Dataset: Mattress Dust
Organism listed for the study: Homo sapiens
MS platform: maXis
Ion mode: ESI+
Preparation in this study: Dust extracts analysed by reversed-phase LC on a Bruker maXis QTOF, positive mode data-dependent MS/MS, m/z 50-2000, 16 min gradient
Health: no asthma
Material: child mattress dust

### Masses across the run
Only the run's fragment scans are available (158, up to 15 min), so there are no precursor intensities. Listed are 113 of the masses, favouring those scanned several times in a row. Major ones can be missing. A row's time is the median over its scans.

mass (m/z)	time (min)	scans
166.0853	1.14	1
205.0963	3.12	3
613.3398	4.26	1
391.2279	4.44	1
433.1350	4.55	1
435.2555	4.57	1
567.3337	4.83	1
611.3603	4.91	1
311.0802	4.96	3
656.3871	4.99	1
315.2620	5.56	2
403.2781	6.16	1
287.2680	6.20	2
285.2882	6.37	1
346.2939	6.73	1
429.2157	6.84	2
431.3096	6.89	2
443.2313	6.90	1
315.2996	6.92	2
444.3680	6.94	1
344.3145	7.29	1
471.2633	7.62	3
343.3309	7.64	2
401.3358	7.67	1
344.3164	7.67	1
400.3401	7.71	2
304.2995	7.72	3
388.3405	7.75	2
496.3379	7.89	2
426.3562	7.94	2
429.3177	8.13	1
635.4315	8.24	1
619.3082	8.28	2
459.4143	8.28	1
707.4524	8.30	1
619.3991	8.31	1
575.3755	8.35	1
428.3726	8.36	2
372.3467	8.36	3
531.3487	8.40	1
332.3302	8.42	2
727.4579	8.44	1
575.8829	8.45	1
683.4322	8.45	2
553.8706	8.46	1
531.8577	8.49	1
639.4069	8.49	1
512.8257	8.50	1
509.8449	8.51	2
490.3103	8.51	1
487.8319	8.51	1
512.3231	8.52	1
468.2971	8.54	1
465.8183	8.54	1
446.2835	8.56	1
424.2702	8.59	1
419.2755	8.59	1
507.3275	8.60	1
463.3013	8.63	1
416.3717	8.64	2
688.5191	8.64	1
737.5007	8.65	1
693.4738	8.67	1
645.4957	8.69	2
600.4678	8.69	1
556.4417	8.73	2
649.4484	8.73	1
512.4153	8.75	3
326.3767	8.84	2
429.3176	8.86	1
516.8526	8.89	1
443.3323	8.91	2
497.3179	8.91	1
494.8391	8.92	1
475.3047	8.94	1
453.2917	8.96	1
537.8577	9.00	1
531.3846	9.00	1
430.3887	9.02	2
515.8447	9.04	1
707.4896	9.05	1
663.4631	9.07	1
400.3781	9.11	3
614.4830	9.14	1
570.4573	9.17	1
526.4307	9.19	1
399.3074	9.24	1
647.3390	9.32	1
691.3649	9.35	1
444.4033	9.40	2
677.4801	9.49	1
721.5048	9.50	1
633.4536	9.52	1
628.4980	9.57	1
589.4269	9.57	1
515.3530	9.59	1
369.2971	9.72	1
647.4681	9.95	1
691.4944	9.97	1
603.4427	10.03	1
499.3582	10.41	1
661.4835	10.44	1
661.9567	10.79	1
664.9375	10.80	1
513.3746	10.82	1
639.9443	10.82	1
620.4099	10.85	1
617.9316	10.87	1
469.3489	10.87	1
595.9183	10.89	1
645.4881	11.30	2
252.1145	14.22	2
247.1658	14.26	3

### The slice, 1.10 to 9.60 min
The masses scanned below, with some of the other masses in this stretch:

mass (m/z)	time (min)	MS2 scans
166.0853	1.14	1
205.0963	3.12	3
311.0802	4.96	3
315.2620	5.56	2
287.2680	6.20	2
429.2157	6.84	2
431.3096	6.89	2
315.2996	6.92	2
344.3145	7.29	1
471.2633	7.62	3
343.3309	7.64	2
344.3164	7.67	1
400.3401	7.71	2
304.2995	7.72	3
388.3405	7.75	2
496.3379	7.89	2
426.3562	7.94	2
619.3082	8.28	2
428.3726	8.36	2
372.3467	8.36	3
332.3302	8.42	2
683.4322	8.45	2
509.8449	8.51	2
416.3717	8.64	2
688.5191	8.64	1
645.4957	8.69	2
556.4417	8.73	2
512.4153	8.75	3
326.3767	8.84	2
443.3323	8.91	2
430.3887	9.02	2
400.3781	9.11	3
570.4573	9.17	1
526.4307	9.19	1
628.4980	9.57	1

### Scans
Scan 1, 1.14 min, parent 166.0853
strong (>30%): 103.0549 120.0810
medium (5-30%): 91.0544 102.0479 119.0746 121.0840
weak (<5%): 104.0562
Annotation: Best structure, with high confidence: Phenylalanine, NC(Cc1ccccc1)C(=O)O (C9H11NO2, [M+H]+). Estimated probability 0.92. Likely class: Carboxylic acids and derivatives.
Possible structures for C9H11NO2 [M+H]+ (probability):
- Phenylalanine, NC(Cc1ccccc1)C(=O)O (0.92)
- not listed (0.08)
Assigned peaks:
- 91.0544 = C7H7+ benzyl/tropylium
- 103.0549 = C8H7+ loss of CH5NO2
- 120.0810 = C8H10N+ phenylalanine immonium

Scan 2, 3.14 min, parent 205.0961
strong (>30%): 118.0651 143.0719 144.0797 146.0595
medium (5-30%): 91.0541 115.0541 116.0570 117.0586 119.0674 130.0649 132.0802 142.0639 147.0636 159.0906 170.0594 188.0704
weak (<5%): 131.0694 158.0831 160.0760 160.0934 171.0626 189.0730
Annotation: C11H12N2O2, seen as [M+H]+. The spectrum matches Tryptophan, c1ccc2[nH]cc(CC(N)C(=O)O)c2c1 (MSI level 2). Belongs to Organoheterocyclic compounds > Indoles and derivatives.
Assigned peaks:
- 91.0541 = C7H7+ loss of C4H6N2O2
- 115.0541 = C9H7+ loss of C2H6N2O2
- 118.0651 = C8H8N+ (piece *c1c[nH]c2ccccc12)
- 130.0649 = C9H8N+ indolylmethyl (quinolinium)
- 132.0802 = C9H10N+ (piece *Cc1c[nH]c2ccccc12)
- 142.0639 = C10H8N+ loss of CH5NO2
- 144.0797 = C10H10N+ loss of CH3NO2
- 146.0595 = C9H8NO+ loss of C2H5NO
- 159.0906 = C10H11N2+ tryptophan immonium
- 170.0594 = C11H8NO+ loss of H2O + NH3
- 188.0704 = C11H10NO2+ loss of NH3

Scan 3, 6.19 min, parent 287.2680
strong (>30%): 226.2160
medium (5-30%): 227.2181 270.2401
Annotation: Ion C16H35N2O2+, likely [M+H]+ of C16H34N2O2; structure open. Estimated probability 0.99.
Possible structures for C16H34N2O2 [M+H]+ (probability):
- N-[2-(2-hydroxyethylamino)ethyl]dodecanamide, CCCCCCCCCCCC(=O)NCCNCCO (0.47)
- N-(2-aminoethyl)-N-(2-hydroxyethyl)dodecanamide, CCCCCCCCCCCC(=O)N(CCN)CCO (0.05)
- not listed (0.48)
Assigned peaks:
- 226.2160 = C14H28NO+ loss of C2H7NO
- 270.2401 = C16H32NO2+ loss of NH3

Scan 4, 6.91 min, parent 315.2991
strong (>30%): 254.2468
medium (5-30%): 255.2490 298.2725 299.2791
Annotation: Ion C18H39N2O2+, likely [M+H]+ of C18H38N2O2; structure open. Estimated probability 0.99.
Assigned peaks:
- 254.2468 = C16H32NO+ loss of C2H7NO
- 298.2725 = C18H36NO2+ loss of NH3

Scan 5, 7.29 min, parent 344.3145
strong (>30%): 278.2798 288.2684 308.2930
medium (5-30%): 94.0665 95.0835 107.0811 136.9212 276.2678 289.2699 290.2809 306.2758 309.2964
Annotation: Ion C20H42NO3+, likely [M+H]+ of C20H41NO3; structure open. Estimated probability 0.98.
Assigned peaks:
- 94.0665 = C6H8N+
- 276.2678 = C19H34N+
- 290.2809 = C20H36N+ loss of 3 H2O
- 308.2930 = C20H38NO+ loss of 2 H2O

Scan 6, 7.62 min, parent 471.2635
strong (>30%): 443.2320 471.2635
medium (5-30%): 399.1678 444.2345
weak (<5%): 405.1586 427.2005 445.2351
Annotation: Ion formula C30H35N2O3+; adduct and structure open. Estimated probability 0.94. Likely class: Benzopyrans.
Assigned peaks:
- 399.1678 = C25H23N2O3+ loss of C5H12
- 427.2005 = C27H27N2O3+ loss of C3H8
- 443.2320 = C28H31N2O3+ loss of C2H4
- 471.2635 = C30H35N2O3+ precursor

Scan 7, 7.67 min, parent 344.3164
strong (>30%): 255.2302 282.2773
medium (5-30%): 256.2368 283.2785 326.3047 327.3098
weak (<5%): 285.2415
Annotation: Tentative composition C20H42NO3+. Estimated probability 0.74.
Assigned peaks:
- 255.2302 = C16H31O2+ loss of C4H11NO
- 282.2773 = C18H36NO+ loss of C2H6O2
- 285.2415 = C17H33O3+ loss of C3H9N
- 326.3047 = C20H40NO2+ loss of H2O

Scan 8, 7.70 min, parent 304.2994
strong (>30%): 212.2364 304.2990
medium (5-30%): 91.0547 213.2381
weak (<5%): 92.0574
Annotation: [M]+ of C21H38N: Benzododecinium, CCCCCCCCCCCC[N+](C)(C)Cc1ccccc1, or an isomer much like it. Estimated probability 0.97. Likely class: Benzene and substituted derivatives.
Assigned peaks:
- 91.0547 = C7H7+
- 212.2364 = C14H30N+ loss of C7H8
- 304.2990 = C21H38N+ precursor

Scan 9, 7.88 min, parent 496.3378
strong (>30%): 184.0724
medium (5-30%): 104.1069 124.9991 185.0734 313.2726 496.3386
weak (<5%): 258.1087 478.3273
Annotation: lysophosphatidylcholine; LPC 16:0; C24H50NO7P; [M+H]+.
Assigned peaks:
- 104.1069 = C5H14NO+
- 124.9991 = C2H6O4P+
- 184.0724 = C5H15NO4P+
- 313.2726 = C19H37O3+ loss of C5H14NO4P
- 478.3273 = C24H49NO6P+ loss of H2O
- 496.3386 = C24H51NO7P+ precursor

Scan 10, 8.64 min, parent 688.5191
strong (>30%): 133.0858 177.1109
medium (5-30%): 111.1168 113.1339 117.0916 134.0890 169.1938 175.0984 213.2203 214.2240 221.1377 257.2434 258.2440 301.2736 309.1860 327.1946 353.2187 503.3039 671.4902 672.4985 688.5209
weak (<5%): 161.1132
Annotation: Ion C34H74NO12+, likely [M+NH4]+ of C34H70O12; structure open. Estimated probability 0.81. Likely class: Organooxygen compounds.
Possible structures for C34H70O12 [M+NH4]+ (probability):
- CCCCCCCCCCCCOCCOCCOCCOCCOCCOCCOCCOCCOCCOCCOCCO (0.48)
- not listed (0.52)
Assigned peaks:
- 111.1168 = C8H15+
- 113.1339 = C8H17+
- 117.0916 = C6H13O2+
- 133.0858 = C6H13O3+
- 169.1938 = C12H25+
- 177.1109 = C8H17O4+
- 213.2203 = C14H29O+
- 221.1377 = C10H21O5+
- 301.2736 = C18H37O3+
- 309.1860 = C21H25O2+
- 327.1946 = C21H27O3+
- 353.2187 = C16H33O8+
- 503.3039 = C22H47O12+ loss of C12H27N
- 671.4902 = C34H71O12+ loss of NH3
- 688.5209 = C34H74NO12+ precursor

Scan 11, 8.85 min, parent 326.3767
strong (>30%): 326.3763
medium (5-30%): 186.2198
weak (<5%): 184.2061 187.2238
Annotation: [M]+ of C22H48N: Didecyl-dimethylammonium, CCCCCCCCCC[N+](C)(C)CCCCCCCCCC, or an isomer much like it. Estimated probability 0.96. Likely class: Organonitrogen compounds.
Assigned peaks:
- 184.2061 = C12H26N+ loss of C10H22
- 186.2198 = C12H28N+ loss of C10H20
- 326.3763 = C22H48N+ precursor

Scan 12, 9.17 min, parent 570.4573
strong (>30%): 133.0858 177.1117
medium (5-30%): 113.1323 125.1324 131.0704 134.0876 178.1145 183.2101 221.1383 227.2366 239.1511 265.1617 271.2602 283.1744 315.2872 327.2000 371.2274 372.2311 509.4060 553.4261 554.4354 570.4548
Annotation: Ion C29H64NO9+, likely [M+NH4]+ of C29H60O9; structure open. Estimated probability 0.99. Likely class: Organooxygen compounds.
Possible structures for C29H60O9 [M+NH4]+ (probability):
- CCCCCCCCCCCCCOCCOCCOCCOCCOCCOCCOCCOCCO (0.28)
- CC(C)CCCCCCCCCCOCCOCCOCCOCCOCCOCCOCCOCCO (0.10)
- not listed (0.62)
Assigned peaks:
- 113.1323 = C8H17+
- 125.1324 = C9H17+
- 131.0704 = C6H11O3+
- 133.0858 = C6H13O3+
- 177.1117 = C8H17O4+
- 183.2101 = C13H27+
- 221.1383 = C10H21O5+
- 227.2366 = C15H31O+
- 265.1617 = C12H25O6+
- 271.2602 = C17H35O2+
- 283.1744 = C12H27O7+
- 327.2000 = C14H31O8+
- 371.2274 = C16H35O9+ loss of C13H29N
- 509.4060 = C27H57O8+ loss of C2H7NO
- 553.4261 = C29H61O9+ loss of NH3
- 570.4548 = C29H64NO9+ precursor

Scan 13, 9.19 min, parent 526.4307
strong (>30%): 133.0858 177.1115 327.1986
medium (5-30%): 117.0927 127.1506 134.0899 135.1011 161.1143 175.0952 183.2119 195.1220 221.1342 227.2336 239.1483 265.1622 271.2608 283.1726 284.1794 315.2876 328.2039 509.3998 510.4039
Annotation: Ion C27H60NO8+, likely [M+NH4]+ of C27H56O8; structure open. Estimated probability 1.00. Likely class: Organooxygen compounds.
Possible structures for C27H56O8 [M+NH4]+ (probability):
- CCCCCCCCCCCCCOCCOCCOCCOCCOCCOCCOCCO (0.23)
- CC(C)CCCCCCCCCCOCCOCCOCCOCCOCCOCCOCCO (0.15)
- not listed (0.62)
Assigned peaks:
- 117.0927 = C6H13O2+
- 135.1011 = C6H15O3+
- 175.0952 = C8H15O4+
- 183.2119 = C13H27+
- 195.1220 = C8H19O5+
- 239.1483 = C10H23O6+
- 265.1622 = C12H25O6+
- 271.2608 = C17H35O2+
- 283.1726 = C12H27O7+
- 327.1986 = C14H31O8+ loss of C13H29N
- 509.3998 = C27H57O8+ loss of NH3

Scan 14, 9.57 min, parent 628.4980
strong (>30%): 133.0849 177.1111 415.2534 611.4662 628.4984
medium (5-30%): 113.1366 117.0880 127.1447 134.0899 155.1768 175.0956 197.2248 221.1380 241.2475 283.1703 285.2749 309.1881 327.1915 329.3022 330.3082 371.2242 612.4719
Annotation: Ion C32H70NO10+, likely [M+NH4]+ of C32H66O10; structure open. Estimated probability 0.99. Likely class: Organooxygen compounds.
Possible structures for C32H66O10 [M+NH4]+ (probability):
- CCCCCCCCCCCCCCOCCOCCOCCOCCOCCOCCOCCOCCOCCO (0.49)
- not listed (0.51)
Assigned peaks:
- 133.0849 = C6H13O3+
- 175.0956 = C8H15O4+
- 177.1111 = C8H17O4+
- 197.2248 = C14H29+
- 221.1380 = C10H21O5+
- 283.1703 = C19H23O2+
- 329.3022 = C20H41O3+
- 371.2242 = C16H35O9+
- 415.2534 = C18H39O10+
- 611.4662 = C32H67O10+ loss of NH3
- 612.4719 = C31H66NO10+ loss of CH4
- 628.4984 = C32H70NO10+ precursor

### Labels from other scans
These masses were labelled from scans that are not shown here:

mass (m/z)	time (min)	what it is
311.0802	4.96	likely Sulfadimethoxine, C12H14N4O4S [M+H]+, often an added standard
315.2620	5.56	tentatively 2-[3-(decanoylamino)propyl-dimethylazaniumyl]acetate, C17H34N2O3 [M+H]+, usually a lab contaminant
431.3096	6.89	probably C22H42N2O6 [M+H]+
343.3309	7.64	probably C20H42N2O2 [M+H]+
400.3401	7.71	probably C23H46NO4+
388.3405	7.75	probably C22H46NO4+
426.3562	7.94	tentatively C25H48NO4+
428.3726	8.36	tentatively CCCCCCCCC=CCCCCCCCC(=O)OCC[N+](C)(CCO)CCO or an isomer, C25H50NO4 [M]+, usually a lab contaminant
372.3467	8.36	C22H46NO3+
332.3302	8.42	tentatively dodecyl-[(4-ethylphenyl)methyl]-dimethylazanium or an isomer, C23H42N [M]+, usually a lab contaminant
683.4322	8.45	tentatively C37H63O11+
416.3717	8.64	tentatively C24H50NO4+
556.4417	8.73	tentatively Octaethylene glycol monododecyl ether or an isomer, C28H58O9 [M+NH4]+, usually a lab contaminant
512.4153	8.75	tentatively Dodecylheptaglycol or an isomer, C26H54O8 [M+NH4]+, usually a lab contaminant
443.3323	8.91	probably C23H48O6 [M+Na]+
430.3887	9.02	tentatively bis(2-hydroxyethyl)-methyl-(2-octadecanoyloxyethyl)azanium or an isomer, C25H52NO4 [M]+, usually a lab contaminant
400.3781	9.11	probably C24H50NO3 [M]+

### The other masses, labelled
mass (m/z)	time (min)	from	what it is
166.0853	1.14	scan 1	Phenylalanine, C9H11NO2 [M+H]+
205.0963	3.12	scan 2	putatively Tryptophan, C11H12N2O2 [M+H]+
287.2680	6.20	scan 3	probably C16H34N2O2 [M+H]+
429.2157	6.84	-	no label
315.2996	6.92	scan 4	probably C18H38N2O2 [M+H]+
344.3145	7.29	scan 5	probably C20H41NO3 [M+H]+
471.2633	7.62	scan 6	C30H35N2O3+
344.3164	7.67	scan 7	tentatively C20H42NO3+
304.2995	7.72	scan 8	Benzododecinium or an isomer, C21H38N [M]+, usually a lab contaminant
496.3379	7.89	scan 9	LPC 16:0, C24H50NO7P [M+H]+
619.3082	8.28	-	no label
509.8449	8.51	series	likely an ethoxylated polymer, one of a series 44.026 Da apart in neutral mass
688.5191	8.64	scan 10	probably C34H70O12 [M+NH4]+
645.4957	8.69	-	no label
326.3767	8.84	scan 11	Didecyl-dimethylammonium or an isomer, C22H48N [M]+, usually a lab contaminant
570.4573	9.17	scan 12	probably C29H60O9 [M+NH4]+
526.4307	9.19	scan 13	probably C27H56O8 [M+NH4]+
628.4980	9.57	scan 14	probably C32H66O10 [M+NH4]+